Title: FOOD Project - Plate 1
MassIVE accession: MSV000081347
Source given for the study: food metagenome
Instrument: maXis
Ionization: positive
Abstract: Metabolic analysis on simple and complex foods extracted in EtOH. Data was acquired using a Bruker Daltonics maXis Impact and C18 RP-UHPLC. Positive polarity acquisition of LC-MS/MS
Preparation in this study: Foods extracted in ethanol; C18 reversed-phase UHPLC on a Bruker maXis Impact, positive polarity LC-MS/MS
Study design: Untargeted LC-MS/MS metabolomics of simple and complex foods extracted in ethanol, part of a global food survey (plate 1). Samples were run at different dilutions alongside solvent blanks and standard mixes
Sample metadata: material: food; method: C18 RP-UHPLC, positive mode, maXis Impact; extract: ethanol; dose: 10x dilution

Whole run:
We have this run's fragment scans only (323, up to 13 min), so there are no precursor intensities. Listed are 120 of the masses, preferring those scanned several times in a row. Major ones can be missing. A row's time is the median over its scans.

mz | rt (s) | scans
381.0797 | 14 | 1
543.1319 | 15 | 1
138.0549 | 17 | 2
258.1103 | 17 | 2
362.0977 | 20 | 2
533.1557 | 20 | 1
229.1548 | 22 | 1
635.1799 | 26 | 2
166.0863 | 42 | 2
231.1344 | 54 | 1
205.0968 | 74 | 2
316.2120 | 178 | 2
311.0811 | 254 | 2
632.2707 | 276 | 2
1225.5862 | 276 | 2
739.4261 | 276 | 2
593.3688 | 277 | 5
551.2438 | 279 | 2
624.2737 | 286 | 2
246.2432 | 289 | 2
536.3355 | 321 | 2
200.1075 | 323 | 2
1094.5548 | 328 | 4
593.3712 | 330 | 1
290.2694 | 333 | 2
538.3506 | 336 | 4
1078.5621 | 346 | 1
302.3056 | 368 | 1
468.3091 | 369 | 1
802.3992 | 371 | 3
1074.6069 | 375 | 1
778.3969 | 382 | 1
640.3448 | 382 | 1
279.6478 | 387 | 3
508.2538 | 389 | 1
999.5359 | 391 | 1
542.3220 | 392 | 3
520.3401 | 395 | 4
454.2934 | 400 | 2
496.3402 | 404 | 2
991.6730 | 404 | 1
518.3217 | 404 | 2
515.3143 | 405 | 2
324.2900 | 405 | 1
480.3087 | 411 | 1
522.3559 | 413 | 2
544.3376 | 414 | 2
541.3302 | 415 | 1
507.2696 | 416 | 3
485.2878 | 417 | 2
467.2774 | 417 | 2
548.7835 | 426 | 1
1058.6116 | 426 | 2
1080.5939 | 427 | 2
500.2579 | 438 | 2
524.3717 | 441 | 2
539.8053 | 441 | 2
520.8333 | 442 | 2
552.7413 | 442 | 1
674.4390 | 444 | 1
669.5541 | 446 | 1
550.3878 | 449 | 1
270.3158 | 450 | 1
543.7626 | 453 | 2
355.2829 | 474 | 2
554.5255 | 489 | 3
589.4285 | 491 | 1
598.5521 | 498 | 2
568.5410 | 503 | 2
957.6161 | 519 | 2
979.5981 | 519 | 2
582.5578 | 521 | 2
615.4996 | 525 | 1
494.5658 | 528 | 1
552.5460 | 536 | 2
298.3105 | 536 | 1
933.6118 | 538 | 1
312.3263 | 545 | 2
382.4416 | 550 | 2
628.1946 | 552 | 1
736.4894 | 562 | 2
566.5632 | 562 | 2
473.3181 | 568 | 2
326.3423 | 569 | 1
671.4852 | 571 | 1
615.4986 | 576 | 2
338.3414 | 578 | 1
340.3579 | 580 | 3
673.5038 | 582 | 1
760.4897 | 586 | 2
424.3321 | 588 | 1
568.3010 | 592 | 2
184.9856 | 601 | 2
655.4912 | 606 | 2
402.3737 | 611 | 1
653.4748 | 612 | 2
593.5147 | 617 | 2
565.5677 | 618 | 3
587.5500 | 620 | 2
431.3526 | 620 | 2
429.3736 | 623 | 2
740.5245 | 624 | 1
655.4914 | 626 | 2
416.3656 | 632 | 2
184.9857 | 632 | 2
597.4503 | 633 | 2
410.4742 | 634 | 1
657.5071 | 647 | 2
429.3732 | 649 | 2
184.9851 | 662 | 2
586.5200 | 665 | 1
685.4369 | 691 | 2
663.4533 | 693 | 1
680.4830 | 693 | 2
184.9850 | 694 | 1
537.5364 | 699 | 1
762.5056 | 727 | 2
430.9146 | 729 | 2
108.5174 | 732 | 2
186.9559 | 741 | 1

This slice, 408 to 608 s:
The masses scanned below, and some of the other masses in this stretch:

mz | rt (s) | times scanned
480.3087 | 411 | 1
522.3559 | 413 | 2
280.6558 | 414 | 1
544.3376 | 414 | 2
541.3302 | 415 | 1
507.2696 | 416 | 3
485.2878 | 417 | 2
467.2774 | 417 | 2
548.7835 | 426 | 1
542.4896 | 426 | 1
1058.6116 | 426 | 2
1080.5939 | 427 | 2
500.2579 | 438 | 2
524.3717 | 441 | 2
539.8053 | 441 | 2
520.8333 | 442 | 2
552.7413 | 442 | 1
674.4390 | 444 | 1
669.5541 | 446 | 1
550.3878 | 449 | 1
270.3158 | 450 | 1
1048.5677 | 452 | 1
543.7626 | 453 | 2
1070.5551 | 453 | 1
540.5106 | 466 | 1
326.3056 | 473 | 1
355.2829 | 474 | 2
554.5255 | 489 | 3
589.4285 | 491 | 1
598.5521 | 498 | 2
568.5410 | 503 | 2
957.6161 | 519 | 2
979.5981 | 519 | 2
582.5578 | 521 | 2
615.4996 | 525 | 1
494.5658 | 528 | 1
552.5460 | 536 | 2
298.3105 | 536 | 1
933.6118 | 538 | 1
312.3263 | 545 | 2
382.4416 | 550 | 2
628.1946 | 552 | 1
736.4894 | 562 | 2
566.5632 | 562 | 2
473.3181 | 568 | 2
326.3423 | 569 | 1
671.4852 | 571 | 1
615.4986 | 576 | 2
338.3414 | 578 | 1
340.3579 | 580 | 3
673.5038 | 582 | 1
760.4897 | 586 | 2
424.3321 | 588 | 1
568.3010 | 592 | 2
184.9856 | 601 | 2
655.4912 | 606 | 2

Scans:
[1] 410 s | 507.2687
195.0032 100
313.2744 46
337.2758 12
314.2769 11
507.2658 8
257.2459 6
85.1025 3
Probably LPG 16:0, C22H45O9P, as [M+Na]+.
Assigned peaks:
195.0032 C3H9NaO6P+
313.2744 C19H37O3+
507.2658 C22H45NaO9P+ (precursor)

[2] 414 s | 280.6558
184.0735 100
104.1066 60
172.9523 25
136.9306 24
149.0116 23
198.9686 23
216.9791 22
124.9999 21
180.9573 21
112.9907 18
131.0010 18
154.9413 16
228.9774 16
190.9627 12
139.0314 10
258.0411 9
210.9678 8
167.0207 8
Likely inorganic or metal-containing ion. A better scan would help confirm this.

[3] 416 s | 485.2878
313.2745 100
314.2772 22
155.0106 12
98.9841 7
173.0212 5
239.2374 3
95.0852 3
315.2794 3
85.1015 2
Comes out with scan 1, and together they fit one molecule, C22H45O9P, as [M+Na]+ there and [M+H]+ here. A weak lead: LPG 16:0, C22H45O9P, [M+H]+.

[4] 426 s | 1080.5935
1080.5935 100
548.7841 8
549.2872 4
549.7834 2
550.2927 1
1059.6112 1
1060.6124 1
Best ion formula, uncertain: C56H83N9NaO9S+. This ion alone may not settle the call.

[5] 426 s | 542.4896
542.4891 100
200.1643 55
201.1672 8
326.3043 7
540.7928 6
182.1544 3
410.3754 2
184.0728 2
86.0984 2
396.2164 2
Best ion formula, uncertain: C31H64N3O4+.
Assigned peaks:
182.1544 C11H20NO+
200.1643 C11H22NO2+
326.3043 C20H40NO2+
542.4891 C31H64N3O4+ (precursor)

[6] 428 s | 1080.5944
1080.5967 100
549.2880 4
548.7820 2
Best ion formula, uncertain: C56H83N9NaO9S+. This ion alone may not settle the call.

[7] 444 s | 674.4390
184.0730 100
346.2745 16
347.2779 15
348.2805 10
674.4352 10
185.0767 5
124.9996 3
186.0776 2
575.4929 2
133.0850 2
Best ion formula, uncertain: C35H65NO9P+.
Assigned peaks:
184.0730 C5H15NO4P+
346.2745 C22H36NO2+
347.2779 C19H39O5+
674.4352 C35H65NO9P+ (precursor)

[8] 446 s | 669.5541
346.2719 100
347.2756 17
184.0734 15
Best ion formula, uncertain: C40H74N2NaO4+.
Assigned peaks:
346.2719 C20H37NNaO2+

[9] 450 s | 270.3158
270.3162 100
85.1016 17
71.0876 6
Composition C18H40N+; not identified further.
Assigned peaks:
85.1016 C6H13+
270.3162 C18H40N+ (precursor)

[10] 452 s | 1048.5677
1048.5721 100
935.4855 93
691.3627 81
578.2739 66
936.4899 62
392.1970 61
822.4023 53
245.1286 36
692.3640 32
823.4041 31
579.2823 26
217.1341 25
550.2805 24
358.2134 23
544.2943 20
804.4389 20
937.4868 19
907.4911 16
[M+H]+ of C57H77N9O8S; a weak lead is CCC(C)C1NC(=O)C(Cc2c[nH]c3ccccc23)NC(=O)C(Cc2ccccc2)NC(=O)C(Cc2ccccc2)NC(=O)C2CCCN2C(=O)C(CC(C)C)NC(=O)C(CC(C)C)NC(=O)C(CCSC)NC1=O or something close to it.
Chance of each structure for C57H77N9O8S [M+H]+:
CCC(C)C1NC(=O)C(Cc2c[nH]c3ccccc23)NC(=O)C(Cc2ccccc2)NC(=O)C(Cc2ccccc2)NC(=O)C2CCCN2C(=O)C(CC(C)C)NC(=O)C(CC(C)C)NC(=O)C(CCSC)NC1=O, p=18%
CCC(C)C1NC(=O)C(Cc2c[nH]c3ccccc23)NC(=O)C(Cc2ccccc2)NC(=O)C(Cc2ccccc2)NC(=O)C2CCCN2C(=O)C(C(C)CC)NC(=O)C(C(C)CC)NC(=O)C(CCSC)NC1=O (in silico), p=8%
something else, p=74%
Assigned peaks:
217.1341 C13H17N2O+
358.2134 C13H28N9OS+
936.4899 C53H70N5O8S+
937.4868 C52H69N6O8S+
1048.5721 C57H78N9O8S+ (precursor)

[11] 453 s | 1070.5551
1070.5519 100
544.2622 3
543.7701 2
Best ion formula, uncertain: C57H77N9NaO8S+. This ion alone may not settle the call.

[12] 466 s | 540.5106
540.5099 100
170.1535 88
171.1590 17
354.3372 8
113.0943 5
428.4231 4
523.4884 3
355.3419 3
Best ion formula, uncertain: C32H66N3O3+.
Assigned peaks:
170.1535 C10H20NO+
354.3372 C22H44NO2+
540.5099 C32H66N3O3+ (precursor)

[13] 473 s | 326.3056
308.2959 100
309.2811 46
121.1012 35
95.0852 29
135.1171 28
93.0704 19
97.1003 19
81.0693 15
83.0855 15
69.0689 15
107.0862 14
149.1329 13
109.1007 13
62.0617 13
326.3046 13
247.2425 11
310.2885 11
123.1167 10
Composition C20H40NO2+; not identified further.
Assigned peaks:
69.0689 C5H9+
81.0693 C6H9+
83.0855 C6H11+
93.0704 C7H9+
95.0852 C7H11+
97.1003 C7H13+
107.0862 C8H11+
109.1007 C8H13+
121.1012 C9H13+
123.1167 C9H15+
135.1171 C10H15+
149.1329 C11H17+
247.2425 C18H31+
326.3046 C20H40NO2+ (precursor)

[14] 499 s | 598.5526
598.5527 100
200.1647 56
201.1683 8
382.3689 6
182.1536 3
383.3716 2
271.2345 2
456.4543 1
Best ion formula, uncertain: C35H72N3O4+.
Assigned peaks:
182.1536 C11H20NO+
200.1647 C11H22NO2+
598.5527 C35H72N3O4+ (precursor)

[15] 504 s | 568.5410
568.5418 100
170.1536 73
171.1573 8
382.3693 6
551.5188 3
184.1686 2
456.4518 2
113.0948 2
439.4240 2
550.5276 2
Low-mass fragments fit 170.1536 C10H20NO+. Ranked ion formulas (unconfirmed): C34H70N3O3+ 0.21. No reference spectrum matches.

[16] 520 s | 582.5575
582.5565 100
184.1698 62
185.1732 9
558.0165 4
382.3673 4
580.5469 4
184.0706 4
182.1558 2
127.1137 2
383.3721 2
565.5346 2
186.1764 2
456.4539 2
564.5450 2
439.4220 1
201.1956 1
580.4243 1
Ranked ion formulas (unconfirmed): C35H72N3O3+ 0.86. Top candidate: [M+H]+ of C35H71N3O3. Under C35H72N3O3+: peaks explained: 382.3673 C24H48NO2+, 184.1698 C11H22NO+. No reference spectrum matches.

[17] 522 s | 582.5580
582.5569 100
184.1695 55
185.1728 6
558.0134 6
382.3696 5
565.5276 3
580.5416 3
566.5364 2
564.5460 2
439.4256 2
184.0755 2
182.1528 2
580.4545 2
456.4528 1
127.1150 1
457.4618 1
Ranked ion formulas (unconfirmed): C35H72N3O3+ 0.72. Top candidate: [M+H]+ of C35H71N3O3. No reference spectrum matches.

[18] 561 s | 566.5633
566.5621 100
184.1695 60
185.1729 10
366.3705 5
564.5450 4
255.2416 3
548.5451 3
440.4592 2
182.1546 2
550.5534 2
Ion C35H72N3O2+, likely [M+H]+ of C35H71N3O2; structure open.
Chance of each structure for C35H71N3O2 [M+H]+:
CCCCCCCCCCCCCCCCCCCC(=O)NCCCCNCCCNC(=O)CCCCCCC (in silico), p=14%
something else, p=86%
Assigned peaks:
184.1695 C11H22NO+
566.5621 C35H72N3O2+ (precursor)

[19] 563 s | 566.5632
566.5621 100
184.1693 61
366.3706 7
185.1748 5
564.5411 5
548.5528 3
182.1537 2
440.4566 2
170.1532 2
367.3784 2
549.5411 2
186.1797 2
Ion C35H72N3O2+, likely [M+H]+ of C35H71N3O2; structure open. Likely class: Fatty Acyls.
Chance of each structure for C35H71N3O2 [M+H]+:
CCCCCCCCCCCCCCCCCCCC(=O)NCCCCNCCCNC(=O)CCCCCCC (in silico), p=14%
something else, p=86%
Assigned peaks:
184.1693 C11H22NO+
566.5621 C35H72N3O2+ (precursor)

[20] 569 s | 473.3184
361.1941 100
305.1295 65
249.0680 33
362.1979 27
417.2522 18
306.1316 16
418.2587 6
Ion C29H46O3P+, likely [M+H]+ of C29H45O3P; structure open.

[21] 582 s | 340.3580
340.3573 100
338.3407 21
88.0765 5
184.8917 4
Best ion formula, uncertain: C22H46NO+.

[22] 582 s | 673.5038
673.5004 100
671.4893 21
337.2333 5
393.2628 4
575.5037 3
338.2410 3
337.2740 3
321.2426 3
Best ion formula, uncertain: C39H70NaO7+.

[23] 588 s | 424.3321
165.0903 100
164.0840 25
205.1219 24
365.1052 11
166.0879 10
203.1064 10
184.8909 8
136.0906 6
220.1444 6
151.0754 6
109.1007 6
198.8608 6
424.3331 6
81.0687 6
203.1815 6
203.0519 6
Low-mass fragments fit 151.0754 C9H11O2+, 109.1007 C8H13+. No confident formula. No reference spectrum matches.

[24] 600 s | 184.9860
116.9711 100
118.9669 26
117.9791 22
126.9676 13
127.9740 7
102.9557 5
Likely inorganic or metal-containing ion.

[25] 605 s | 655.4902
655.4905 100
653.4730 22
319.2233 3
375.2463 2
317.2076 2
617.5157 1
Best ion formula, uncertain: C39H68NaO6+. A better scan would help confirm this.

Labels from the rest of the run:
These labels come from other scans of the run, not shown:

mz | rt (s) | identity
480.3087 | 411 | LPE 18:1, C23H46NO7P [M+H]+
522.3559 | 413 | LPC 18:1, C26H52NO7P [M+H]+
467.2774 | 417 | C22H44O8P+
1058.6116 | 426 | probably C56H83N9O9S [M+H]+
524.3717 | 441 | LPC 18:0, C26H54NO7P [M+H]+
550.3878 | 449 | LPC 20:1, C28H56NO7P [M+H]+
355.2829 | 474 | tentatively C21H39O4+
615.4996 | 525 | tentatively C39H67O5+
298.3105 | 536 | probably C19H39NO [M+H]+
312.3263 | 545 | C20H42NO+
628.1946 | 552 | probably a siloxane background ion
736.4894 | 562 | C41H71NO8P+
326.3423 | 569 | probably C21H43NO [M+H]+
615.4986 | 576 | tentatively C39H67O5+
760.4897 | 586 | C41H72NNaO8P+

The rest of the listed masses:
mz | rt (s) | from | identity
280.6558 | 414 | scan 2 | probably an inorganic or metal-containing ion
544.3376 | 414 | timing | probably [M+Na]+ of the molecule that gives 522.3559 (LPC 18:1)
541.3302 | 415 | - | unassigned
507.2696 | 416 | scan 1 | likely LPG 16:0, C22H45O9P [M+Na]+
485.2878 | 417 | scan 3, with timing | probably [M+H]+ of the molecule that gives 507.2696 (likely LPG 16:0)
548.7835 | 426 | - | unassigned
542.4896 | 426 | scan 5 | tentatively C31H64N3O4+
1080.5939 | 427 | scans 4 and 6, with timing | probably [M+Na]+ of the molecule that gives 1058.6116 (C56H83N9O9S)
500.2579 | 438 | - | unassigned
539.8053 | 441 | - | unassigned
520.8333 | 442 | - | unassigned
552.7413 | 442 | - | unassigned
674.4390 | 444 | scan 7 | tentatively C35H65NO9P+
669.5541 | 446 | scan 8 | tentatively C40H74N2NaO4+
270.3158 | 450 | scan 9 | C18H40N+
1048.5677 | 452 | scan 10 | tentatively CCC(C)C1NC(=O)C(Cc2c[nH]c3ccccc23)NC(=O)C(Cc2ccccc2)NC(=O)C(Cc2ccccc2)NC(=O)C2CCCN2C(=O)C(CC(C)C)NC(=O)C(CC(C)C)NC(=O)C(CCSC)NC1=O or an isomer, C57H77N9O8S [M+H]+
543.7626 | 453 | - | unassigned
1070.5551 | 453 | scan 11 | tentatively C57H77N9NaO8S+
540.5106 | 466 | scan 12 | tentatively C32H66N3O3+
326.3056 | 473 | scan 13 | C20H40NO2+
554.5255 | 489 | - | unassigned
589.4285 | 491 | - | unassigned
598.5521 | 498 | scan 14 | tentatively C35H72N3O4+
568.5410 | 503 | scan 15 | unassigned
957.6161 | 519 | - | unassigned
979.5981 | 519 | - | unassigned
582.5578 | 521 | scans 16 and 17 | unassigned
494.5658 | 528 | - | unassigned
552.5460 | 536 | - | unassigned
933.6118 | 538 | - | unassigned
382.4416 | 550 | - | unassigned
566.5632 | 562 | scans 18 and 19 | probably C35H71N3O2 [M+H]+
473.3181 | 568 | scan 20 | probably C29H45O3P [M+H]+
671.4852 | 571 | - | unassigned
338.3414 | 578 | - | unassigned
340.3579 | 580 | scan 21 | tentatively C22H46NO+
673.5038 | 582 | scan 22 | tentatively C39H70NaO7+
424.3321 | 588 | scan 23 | unassigned
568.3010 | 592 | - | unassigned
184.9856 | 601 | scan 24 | probably an inorganic or metal-containing ion
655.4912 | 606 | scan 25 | tentatively C39H68NaO6+

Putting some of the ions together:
- At 413 s, 2 masses probably come from one molecule, LPC 18:1 (C26H52NO7P): 522.3559 [M+H]+ and 544.3376 [M+Na]+.
- At 416 s, 2 masses probably come from one molecule, likely LPG 16:0 (C22H45O9P): 507.2696 [M+Na]+ and 485.2878 [M+H]+.
- At 426 s, 2 masses probably come from one molecule, C56H83N9O9S: 1058.6116 [M+H]+ and 1080.5939 [M+Na]+.